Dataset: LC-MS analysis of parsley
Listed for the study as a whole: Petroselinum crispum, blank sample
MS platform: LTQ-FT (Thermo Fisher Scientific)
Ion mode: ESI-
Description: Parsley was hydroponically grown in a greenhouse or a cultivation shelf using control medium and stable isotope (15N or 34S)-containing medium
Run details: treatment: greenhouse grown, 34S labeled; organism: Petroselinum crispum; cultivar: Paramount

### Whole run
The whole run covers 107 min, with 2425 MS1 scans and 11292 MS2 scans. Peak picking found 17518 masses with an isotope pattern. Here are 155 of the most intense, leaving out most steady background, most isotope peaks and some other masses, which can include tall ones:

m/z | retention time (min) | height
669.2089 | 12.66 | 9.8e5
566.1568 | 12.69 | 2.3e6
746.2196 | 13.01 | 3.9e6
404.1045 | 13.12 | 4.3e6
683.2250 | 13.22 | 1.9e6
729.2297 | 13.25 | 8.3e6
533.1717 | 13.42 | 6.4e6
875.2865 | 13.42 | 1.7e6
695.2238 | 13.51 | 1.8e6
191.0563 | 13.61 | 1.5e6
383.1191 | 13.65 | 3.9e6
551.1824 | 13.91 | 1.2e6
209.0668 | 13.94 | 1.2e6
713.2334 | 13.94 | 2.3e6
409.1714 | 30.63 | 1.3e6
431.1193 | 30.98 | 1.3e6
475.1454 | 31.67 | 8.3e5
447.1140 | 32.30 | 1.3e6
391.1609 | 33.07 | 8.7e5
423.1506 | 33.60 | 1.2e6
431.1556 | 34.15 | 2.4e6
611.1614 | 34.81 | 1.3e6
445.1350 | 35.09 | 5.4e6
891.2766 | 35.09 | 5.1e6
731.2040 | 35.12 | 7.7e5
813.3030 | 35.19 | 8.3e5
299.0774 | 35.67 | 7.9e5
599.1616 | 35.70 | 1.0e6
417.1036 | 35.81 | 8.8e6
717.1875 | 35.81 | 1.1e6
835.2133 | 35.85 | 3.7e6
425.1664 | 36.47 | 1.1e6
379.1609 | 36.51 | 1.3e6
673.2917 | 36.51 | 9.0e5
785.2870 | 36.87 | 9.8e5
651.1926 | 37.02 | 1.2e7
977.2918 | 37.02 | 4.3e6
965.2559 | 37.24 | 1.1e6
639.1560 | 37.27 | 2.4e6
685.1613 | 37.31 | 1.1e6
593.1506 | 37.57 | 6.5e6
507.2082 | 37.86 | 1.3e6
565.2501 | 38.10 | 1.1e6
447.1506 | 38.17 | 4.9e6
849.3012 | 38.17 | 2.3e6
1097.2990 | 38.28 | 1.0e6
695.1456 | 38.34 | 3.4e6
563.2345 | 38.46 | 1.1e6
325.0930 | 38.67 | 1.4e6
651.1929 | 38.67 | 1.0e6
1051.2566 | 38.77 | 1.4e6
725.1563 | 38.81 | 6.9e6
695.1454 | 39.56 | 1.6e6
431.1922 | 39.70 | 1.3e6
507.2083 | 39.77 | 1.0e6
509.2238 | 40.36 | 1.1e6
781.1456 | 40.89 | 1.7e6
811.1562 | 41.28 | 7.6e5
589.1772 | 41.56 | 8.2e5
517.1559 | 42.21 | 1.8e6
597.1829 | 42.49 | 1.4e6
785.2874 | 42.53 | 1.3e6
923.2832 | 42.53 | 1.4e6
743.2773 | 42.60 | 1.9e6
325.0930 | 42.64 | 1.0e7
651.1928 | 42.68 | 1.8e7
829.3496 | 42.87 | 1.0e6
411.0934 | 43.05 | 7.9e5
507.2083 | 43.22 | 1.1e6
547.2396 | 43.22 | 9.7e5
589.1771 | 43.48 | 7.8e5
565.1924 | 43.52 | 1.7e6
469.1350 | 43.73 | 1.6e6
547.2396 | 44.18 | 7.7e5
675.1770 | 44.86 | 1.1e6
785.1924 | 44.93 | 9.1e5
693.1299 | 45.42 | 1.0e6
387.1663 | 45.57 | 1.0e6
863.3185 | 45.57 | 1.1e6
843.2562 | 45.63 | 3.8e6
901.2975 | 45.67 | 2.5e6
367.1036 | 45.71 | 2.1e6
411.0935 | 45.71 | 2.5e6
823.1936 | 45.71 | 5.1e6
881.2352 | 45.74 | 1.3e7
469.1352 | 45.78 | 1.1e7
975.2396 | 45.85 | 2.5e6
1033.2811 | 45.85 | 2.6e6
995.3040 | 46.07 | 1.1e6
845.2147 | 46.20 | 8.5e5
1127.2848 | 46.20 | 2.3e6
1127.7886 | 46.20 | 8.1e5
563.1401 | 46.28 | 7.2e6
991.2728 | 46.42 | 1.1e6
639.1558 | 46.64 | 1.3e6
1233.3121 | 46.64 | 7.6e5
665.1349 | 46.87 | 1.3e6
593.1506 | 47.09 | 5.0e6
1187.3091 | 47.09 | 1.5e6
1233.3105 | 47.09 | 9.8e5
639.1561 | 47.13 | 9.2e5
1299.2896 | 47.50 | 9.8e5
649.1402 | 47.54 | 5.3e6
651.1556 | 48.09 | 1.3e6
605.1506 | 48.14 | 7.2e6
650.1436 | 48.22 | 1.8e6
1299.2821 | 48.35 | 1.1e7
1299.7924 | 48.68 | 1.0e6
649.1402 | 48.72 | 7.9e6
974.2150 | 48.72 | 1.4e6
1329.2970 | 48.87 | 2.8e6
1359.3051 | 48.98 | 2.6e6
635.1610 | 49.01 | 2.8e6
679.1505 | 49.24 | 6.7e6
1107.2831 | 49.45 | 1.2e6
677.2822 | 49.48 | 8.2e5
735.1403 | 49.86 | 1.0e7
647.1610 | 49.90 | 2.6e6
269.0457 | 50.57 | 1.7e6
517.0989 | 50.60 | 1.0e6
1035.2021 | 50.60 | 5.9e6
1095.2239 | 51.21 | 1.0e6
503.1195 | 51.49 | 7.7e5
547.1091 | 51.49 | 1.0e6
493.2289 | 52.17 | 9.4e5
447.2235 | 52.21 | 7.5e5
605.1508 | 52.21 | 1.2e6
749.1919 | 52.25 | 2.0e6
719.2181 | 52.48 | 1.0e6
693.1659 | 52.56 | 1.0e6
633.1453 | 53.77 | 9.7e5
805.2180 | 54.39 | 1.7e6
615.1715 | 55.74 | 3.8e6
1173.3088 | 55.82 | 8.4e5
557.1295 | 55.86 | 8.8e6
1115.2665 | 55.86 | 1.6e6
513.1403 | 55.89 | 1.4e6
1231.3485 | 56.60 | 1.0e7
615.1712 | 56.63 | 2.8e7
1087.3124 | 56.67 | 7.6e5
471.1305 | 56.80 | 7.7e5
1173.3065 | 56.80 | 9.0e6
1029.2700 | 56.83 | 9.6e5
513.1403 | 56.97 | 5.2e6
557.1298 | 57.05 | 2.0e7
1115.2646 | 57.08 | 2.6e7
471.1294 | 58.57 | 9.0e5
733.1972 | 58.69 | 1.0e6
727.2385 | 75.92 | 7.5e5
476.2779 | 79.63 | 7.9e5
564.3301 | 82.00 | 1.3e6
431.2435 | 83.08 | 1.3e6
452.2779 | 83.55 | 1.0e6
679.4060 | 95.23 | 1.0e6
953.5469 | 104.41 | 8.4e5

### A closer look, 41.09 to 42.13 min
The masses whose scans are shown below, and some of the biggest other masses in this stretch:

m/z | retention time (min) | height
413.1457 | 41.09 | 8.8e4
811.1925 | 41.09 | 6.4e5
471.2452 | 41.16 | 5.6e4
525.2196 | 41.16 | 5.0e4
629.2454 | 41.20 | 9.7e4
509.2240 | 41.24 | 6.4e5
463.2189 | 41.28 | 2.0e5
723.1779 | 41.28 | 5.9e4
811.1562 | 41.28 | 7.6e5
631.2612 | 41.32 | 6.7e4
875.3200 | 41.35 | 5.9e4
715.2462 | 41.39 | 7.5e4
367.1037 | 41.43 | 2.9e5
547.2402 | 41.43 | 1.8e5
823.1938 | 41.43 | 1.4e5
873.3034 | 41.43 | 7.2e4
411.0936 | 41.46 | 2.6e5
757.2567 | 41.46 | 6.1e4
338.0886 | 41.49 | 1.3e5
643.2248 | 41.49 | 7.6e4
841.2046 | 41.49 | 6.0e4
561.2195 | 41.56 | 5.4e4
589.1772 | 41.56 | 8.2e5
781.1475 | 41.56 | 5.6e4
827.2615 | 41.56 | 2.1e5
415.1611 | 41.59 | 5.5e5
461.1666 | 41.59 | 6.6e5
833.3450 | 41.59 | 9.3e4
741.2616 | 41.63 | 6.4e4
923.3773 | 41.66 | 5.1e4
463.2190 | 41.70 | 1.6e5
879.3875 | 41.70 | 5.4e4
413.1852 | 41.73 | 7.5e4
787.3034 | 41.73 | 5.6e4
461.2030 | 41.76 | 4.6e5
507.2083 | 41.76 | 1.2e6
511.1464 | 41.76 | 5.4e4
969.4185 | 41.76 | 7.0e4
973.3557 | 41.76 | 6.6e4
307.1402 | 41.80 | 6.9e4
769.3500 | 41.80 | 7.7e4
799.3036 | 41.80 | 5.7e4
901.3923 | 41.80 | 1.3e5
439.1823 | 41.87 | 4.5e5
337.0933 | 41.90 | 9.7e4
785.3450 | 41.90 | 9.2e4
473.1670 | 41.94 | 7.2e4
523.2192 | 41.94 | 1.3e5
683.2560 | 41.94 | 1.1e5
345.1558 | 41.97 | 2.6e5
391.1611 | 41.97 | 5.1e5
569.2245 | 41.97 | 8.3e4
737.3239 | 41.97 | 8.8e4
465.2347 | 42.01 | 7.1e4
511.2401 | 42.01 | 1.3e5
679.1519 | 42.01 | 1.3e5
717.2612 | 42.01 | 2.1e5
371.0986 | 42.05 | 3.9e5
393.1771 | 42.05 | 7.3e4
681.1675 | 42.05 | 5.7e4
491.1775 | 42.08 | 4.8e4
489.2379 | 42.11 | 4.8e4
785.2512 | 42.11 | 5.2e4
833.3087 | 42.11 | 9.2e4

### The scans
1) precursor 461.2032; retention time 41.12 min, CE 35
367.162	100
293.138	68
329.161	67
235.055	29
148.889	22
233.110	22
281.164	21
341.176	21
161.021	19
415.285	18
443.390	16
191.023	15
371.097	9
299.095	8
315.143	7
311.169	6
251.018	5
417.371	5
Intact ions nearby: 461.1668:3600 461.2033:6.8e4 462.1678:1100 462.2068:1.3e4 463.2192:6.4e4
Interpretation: Neutral losses: C5H8O4 to 329.161. Assigned ions: 367.162 C15H27O10-, 329.161 C16H25O7-, 293.138 C16H21O5-. Best ion formula, uncertain: C21H33O11-.

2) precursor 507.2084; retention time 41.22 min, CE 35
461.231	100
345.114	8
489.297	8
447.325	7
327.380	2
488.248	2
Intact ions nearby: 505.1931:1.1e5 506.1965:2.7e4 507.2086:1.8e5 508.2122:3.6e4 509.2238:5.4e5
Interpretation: The ion is C22H35O13-. A better scan would help confirm this. Much of the strong signal is not assigned to this ion.

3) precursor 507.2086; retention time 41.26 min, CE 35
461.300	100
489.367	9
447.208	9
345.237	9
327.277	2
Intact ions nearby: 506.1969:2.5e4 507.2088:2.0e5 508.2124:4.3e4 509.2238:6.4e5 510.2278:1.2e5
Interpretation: The ion is C22H35O13-. A better scan would help confirm this. Much of the strong signal is not assigned to this ion.

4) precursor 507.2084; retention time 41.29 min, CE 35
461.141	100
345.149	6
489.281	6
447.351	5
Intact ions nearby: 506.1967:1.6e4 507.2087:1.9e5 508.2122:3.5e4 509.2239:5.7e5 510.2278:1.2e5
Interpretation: The ion is C22H35O13-. A better scan would help confirm this. Much of the strong signal is not assigned to this ion.

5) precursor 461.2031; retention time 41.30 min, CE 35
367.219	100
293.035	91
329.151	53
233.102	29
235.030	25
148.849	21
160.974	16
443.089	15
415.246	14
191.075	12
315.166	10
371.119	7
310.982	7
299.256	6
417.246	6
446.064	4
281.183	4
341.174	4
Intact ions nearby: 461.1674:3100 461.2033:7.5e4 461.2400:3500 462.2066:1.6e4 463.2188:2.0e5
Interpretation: Best ion formula, uncertain: C21H33O11-. A better scan would help confirm this. Much of the strong signal is not assigned to this ion.

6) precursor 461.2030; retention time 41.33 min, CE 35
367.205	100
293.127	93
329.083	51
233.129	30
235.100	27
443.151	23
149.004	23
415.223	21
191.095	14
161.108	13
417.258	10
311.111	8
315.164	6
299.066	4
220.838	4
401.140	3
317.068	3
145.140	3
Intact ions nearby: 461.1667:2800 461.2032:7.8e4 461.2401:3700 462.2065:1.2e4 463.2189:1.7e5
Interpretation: Best ion formula, uncertain: C21H33O11-. This ion alone may not settle the call. Much of the strong signal is not assigned to this ion.

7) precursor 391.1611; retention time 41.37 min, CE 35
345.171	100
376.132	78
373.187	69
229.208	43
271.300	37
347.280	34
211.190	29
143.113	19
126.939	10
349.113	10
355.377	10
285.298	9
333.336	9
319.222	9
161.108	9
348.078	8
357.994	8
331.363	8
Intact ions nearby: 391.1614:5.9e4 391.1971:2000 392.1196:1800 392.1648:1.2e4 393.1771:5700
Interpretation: Neutral losses: C3H6 to 349.113. No confident formula. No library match.

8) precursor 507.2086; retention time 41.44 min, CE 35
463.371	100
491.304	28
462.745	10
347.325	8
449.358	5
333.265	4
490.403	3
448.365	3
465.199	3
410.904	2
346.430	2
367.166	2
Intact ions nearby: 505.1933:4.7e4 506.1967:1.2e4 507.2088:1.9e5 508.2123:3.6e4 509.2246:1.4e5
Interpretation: Best ion formula, uncertain: C22H35O13-. A better scan would help confirm this. Much of the strong signal is not assigned to this ion.

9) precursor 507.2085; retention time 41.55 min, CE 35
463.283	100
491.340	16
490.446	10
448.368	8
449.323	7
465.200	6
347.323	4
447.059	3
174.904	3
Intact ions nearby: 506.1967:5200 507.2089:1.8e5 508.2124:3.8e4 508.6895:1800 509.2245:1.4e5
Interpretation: Best ion formula, uncertain: C22H35O13-. A better scan would help confirm this. Much of the strong signal is not assigned to this ion.

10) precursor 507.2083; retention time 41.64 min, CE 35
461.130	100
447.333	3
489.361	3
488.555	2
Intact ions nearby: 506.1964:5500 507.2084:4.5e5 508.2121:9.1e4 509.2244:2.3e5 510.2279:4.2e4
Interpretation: Best ion formula, uncertain: C22H35O13-. A better scan would help confirm this. Much of the strong signal is not assigned to this ion.

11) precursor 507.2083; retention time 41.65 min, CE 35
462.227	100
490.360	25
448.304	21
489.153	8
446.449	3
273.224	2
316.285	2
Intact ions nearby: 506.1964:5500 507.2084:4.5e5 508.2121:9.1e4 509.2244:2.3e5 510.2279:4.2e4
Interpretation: Best ion formula, uncertain: C22H35O13-. A better scan would help confirm this. Much of the strong signal is not assigned to this ion.

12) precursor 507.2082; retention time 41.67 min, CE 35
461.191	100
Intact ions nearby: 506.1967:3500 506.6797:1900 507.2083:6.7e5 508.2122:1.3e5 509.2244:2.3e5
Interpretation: Best ion formula, uncertain: C22H35O13-. A better scan would help confirm this. Much of the strong signal is not assigned to this ion.

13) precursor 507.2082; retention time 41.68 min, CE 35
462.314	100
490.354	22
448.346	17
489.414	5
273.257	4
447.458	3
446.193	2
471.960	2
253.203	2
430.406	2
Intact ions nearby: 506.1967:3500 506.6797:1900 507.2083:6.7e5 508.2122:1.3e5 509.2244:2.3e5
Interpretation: Best ion formula, uncertain: C22H35O13-. A better scan would help confirm this. Much of the strong signal is not assigned to this ion.

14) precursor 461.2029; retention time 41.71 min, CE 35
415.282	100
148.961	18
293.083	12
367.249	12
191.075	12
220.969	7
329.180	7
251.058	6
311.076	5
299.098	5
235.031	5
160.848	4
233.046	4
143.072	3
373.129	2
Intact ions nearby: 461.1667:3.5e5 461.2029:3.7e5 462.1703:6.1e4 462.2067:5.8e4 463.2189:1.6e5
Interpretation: Best ion formula, uncertain: C21H33O11-. This ion alone may not settle the call. Much of the strong signal is not assigned to this ion. The spectrum may be mixed.

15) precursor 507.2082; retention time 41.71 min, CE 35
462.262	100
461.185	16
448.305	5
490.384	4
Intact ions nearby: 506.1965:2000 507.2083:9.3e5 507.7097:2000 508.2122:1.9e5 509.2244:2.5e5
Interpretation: Best ion formula, uncertain: C22H35O13-. A better scan would help confirm this. Much of the strong signal is not assigned to this ion.

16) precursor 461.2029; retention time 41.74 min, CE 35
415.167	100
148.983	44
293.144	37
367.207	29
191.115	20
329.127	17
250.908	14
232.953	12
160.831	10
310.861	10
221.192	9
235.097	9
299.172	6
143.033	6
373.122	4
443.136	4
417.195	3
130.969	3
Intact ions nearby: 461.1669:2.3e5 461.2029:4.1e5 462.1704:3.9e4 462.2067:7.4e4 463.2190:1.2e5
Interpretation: Best ion formula, uncertain: C21H33O11-. This ion alone may not settle the call. Much of the strong signal is not assigned to this ion.

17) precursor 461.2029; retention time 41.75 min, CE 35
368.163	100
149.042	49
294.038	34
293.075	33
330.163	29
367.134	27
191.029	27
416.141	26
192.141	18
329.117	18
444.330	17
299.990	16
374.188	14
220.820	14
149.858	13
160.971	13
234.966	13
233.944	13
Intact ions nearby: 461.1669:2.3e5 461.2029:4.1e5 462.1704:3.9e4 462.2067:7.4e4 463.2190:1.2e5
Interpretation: Best ion formula, uncertain: C21H33O11-. This ion alone may not settle the call. Much of the strong signal is not assigned to this ion.

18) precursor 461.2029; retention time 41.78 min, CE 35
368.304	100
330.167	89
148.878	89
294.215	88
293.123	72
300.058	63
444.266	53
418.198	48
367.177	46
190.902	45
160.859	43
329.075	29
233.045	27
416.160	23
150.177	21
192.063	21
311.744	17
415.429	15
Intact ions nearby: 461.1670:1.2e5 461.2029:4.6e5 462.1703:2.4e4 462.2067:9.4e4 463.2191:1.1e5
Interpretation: Best ion formula, uncertain: C21H33O11-. This ion alone may not settle the call. Much of the strong signal is not assigned to this ion.

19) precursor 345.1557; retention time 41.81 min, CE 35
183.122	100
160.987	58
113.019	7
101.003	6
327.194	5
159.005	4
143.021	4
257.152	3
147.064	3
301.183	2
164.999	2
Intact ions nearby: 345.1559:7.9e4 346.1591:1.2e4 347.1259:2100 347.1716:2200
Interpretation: The ion is C16H25O8-. A better scan would help confirm this. Much of the strong signal is not assigned to this ion.

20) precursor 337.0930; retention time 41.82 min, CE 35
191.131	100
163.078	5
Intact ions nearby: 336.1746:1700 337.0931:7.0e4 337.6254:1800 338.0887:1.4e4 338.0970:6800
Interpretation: Best ion formula, uncertain: C16H17O8-. A better scan would help confirm this. Much of the strong signal is not assigned to this ion.

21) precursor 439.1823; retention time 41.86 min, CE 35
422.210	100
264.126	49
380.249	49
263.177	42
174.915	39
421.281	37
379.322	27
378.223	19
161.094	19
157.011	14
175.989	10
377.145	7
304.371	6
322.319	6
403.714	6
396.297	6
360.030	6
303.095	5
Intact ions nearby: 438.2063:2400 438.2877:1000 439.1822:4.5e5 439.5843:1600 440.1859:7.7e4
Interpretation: The ion is C18H31O12-. A better scan would help confirm this. Much of the strong signal is not assigned to this ion.

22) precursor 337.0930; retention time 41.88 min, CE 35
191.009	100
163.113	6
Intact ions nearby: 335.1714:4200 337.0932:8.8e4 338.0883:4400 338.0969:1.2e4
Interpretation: Best ion formula, uncertain: C16H17O8-. A better scan would help confirm this. Much of the strong signal is not assigned to this ion.

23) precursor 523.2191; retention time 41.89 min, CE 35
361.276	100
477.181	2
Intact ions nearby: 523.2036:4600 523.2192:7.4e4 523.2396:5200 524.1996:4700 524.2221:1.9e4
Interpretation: Best ion formula, uncertain: C26H35O11-. A better scan would help confirm this. Much of the strong signal is not assigned to this ion.

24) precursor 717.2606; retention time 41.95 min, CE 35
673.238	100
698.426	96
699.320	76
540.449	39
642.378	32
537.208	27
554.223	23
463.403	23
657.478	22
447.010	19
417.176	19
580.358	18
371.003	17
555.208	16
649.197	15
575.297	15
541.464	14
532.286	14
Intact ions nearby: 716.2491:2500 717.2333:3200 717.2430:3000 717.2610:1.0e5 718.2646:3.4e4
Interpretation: Neutral losses: C5H8 to 649.197, C6H10O5 to 555.208. No confident formula. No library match.

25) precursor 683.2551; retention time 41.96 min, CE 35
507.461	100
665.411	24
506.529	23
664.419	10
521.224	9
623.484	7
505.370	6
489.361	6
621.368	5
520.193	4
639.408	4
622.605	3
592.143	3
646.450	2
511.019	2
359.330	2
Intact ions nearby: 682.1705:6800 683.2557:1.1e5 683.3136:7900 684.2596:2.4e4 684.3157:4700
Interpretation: Best ion formula, uncertain: C32H43O16-. This ion alone may not settle the call. Much of the strong signal is not assigned to this ion.

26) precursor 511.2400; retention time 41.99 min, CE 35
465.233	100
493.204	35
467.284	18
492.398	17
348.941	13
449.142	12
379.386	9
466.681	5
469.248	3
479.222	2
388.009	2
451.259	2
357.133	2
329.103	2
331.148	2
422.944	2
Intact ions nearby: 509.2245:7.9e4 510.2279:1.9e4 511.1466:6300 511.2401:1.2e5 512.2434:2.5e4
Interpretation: Best ion formula, uncertain: C22H39O13-.

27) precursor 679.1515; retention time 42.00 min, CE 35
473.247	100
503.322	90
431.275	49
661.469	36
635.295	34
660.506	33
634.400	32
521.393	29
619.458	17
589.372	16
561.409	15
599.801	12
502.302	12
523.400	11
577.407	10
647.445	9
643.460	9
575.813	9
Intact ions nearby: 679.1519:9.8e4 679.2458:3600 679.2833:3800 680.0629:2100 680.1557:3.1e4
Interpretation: Best ion formula, uncertain: C30H31O18-. Much of the strong signal is not assigned to this ion.

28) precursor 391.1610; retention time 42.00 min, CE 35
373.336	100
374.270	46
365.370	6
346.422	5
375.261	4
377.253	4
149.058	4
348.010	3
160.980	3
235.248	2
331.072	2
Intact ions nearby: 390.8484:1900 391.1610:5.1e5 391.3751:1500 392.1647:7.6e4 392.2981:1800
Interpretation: The ion is C17H27O10-. This ion alone may not settle the call. Much of the strong signal is not assigned to this ion.

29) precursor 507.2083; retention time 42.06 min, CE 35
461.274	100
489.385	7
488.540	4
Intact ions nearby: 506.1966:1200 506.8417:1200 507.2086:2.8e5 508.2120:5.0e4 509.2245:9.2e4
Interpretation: Best ion formula, uncertain: C22H35O13-. A better scan would help confirm this. Much of the strong signal is not assigned to this ion.

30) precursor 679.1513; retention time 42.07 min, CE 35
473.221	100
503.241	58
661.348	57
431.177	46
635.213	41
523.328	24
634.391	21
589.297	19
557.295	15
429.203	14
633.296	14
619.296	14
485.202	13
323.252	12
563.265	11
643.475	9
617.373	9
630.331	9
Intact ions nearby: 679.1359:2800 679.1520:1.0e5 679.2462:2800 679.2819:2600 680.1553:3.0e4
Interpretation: Best ion formula, uncertain: C30H31O18-. A better scan would help confirm this. Much of the strong signal is not assigned to this ion.

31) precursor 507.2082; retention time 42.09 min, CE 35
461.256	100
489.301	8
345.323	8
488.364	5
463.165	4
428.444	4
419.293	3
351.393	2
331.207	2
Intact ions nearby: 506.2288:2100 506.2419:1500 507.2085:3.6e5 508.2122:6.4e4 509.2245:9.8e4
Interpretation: Best ion formula, uncertain: C22H35O13-. A better scan would help confirm this. Much of the strong signal is not assigned to this ion.

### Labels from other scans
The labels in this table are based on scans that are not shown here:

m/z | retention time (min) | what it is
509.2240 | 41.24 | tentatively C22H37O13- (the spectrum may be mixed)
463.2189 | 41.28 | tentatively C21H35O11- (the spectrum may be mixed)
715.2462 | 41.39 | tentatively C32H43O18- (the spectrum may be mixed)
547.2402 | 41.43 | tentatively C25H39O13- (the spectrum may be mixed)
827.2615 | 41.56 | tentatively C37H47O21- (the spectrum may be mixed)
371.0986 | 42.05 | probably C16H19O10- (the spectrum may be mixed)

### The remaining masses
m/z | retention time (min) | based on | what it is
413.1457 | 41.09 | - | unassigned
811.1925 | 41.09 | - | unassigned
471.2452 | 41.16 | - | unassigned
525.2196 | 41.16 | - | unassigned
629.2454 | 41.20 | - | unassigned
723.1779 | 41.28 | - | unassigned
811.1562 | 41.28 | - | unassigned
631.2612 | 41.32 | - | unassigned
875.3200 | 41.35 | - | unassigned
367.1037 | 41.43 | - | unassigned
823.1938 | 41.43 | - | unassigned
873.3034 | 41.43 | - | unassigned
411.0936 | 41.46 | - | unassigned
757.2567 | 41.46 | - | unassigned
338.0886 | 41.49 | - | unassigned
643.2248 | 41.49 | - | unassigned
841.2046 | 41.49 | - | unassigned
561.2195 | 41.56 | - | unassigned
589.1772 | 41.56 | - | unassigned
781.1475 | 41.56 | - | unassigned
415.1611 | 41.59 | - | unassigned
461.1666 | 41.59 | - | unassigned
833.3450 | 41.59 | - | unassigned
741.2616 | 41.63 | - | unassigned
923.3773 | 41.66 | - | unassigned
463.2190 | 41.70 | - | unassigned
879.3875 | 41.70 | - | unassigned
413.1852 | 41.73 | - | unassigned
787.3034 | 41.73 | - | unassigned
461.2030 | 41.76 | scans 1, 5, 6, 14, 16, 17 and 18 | tentatively C21H33O11-
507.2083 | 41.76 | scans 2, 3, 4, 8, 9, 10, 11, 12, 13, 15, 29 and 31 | probably C22H35O13- (the spectrum may be mixed)
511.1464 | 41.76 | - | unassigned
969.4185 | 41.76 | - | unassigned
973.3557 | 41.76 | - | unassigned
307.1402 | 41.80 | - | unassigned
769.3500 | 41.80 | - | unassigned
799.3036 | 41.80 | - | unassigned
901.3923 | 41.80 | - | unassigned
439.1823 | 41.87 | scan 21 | probably C18H31O12- (the spectrum may be mixed)
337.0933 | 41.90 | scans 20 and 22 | tentatively C16H17O8- (the spectrum may be mixed)
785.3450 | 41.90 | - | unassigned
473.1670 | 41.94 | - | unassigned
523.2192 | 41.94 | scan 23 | tentatively C26H35O11- (the spectrum may be mixed)
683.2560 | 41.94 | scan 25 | tentatively C32H43O16- (the spectrum may be mixed)
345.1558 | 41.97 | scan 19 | probably C16H25O8- (the spectrum may be mixed)
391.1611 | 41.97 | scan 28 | probably C17H27O10- (the spectrum may be mixed)
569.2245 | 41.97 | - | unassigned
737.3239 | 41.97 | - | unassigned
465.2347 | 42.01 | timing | probably an in-source fragment of the molecule that gives 511.2401 (tentatively C22H39O13-)
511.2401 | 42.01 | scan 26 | tentatively C22H39O13-
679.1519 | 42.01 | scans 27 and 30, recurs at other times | tentatively C30H31O18- (the spectrum may be mixed) (perhaps background, or a peak's tail)
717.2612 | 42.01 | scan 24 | unassigned
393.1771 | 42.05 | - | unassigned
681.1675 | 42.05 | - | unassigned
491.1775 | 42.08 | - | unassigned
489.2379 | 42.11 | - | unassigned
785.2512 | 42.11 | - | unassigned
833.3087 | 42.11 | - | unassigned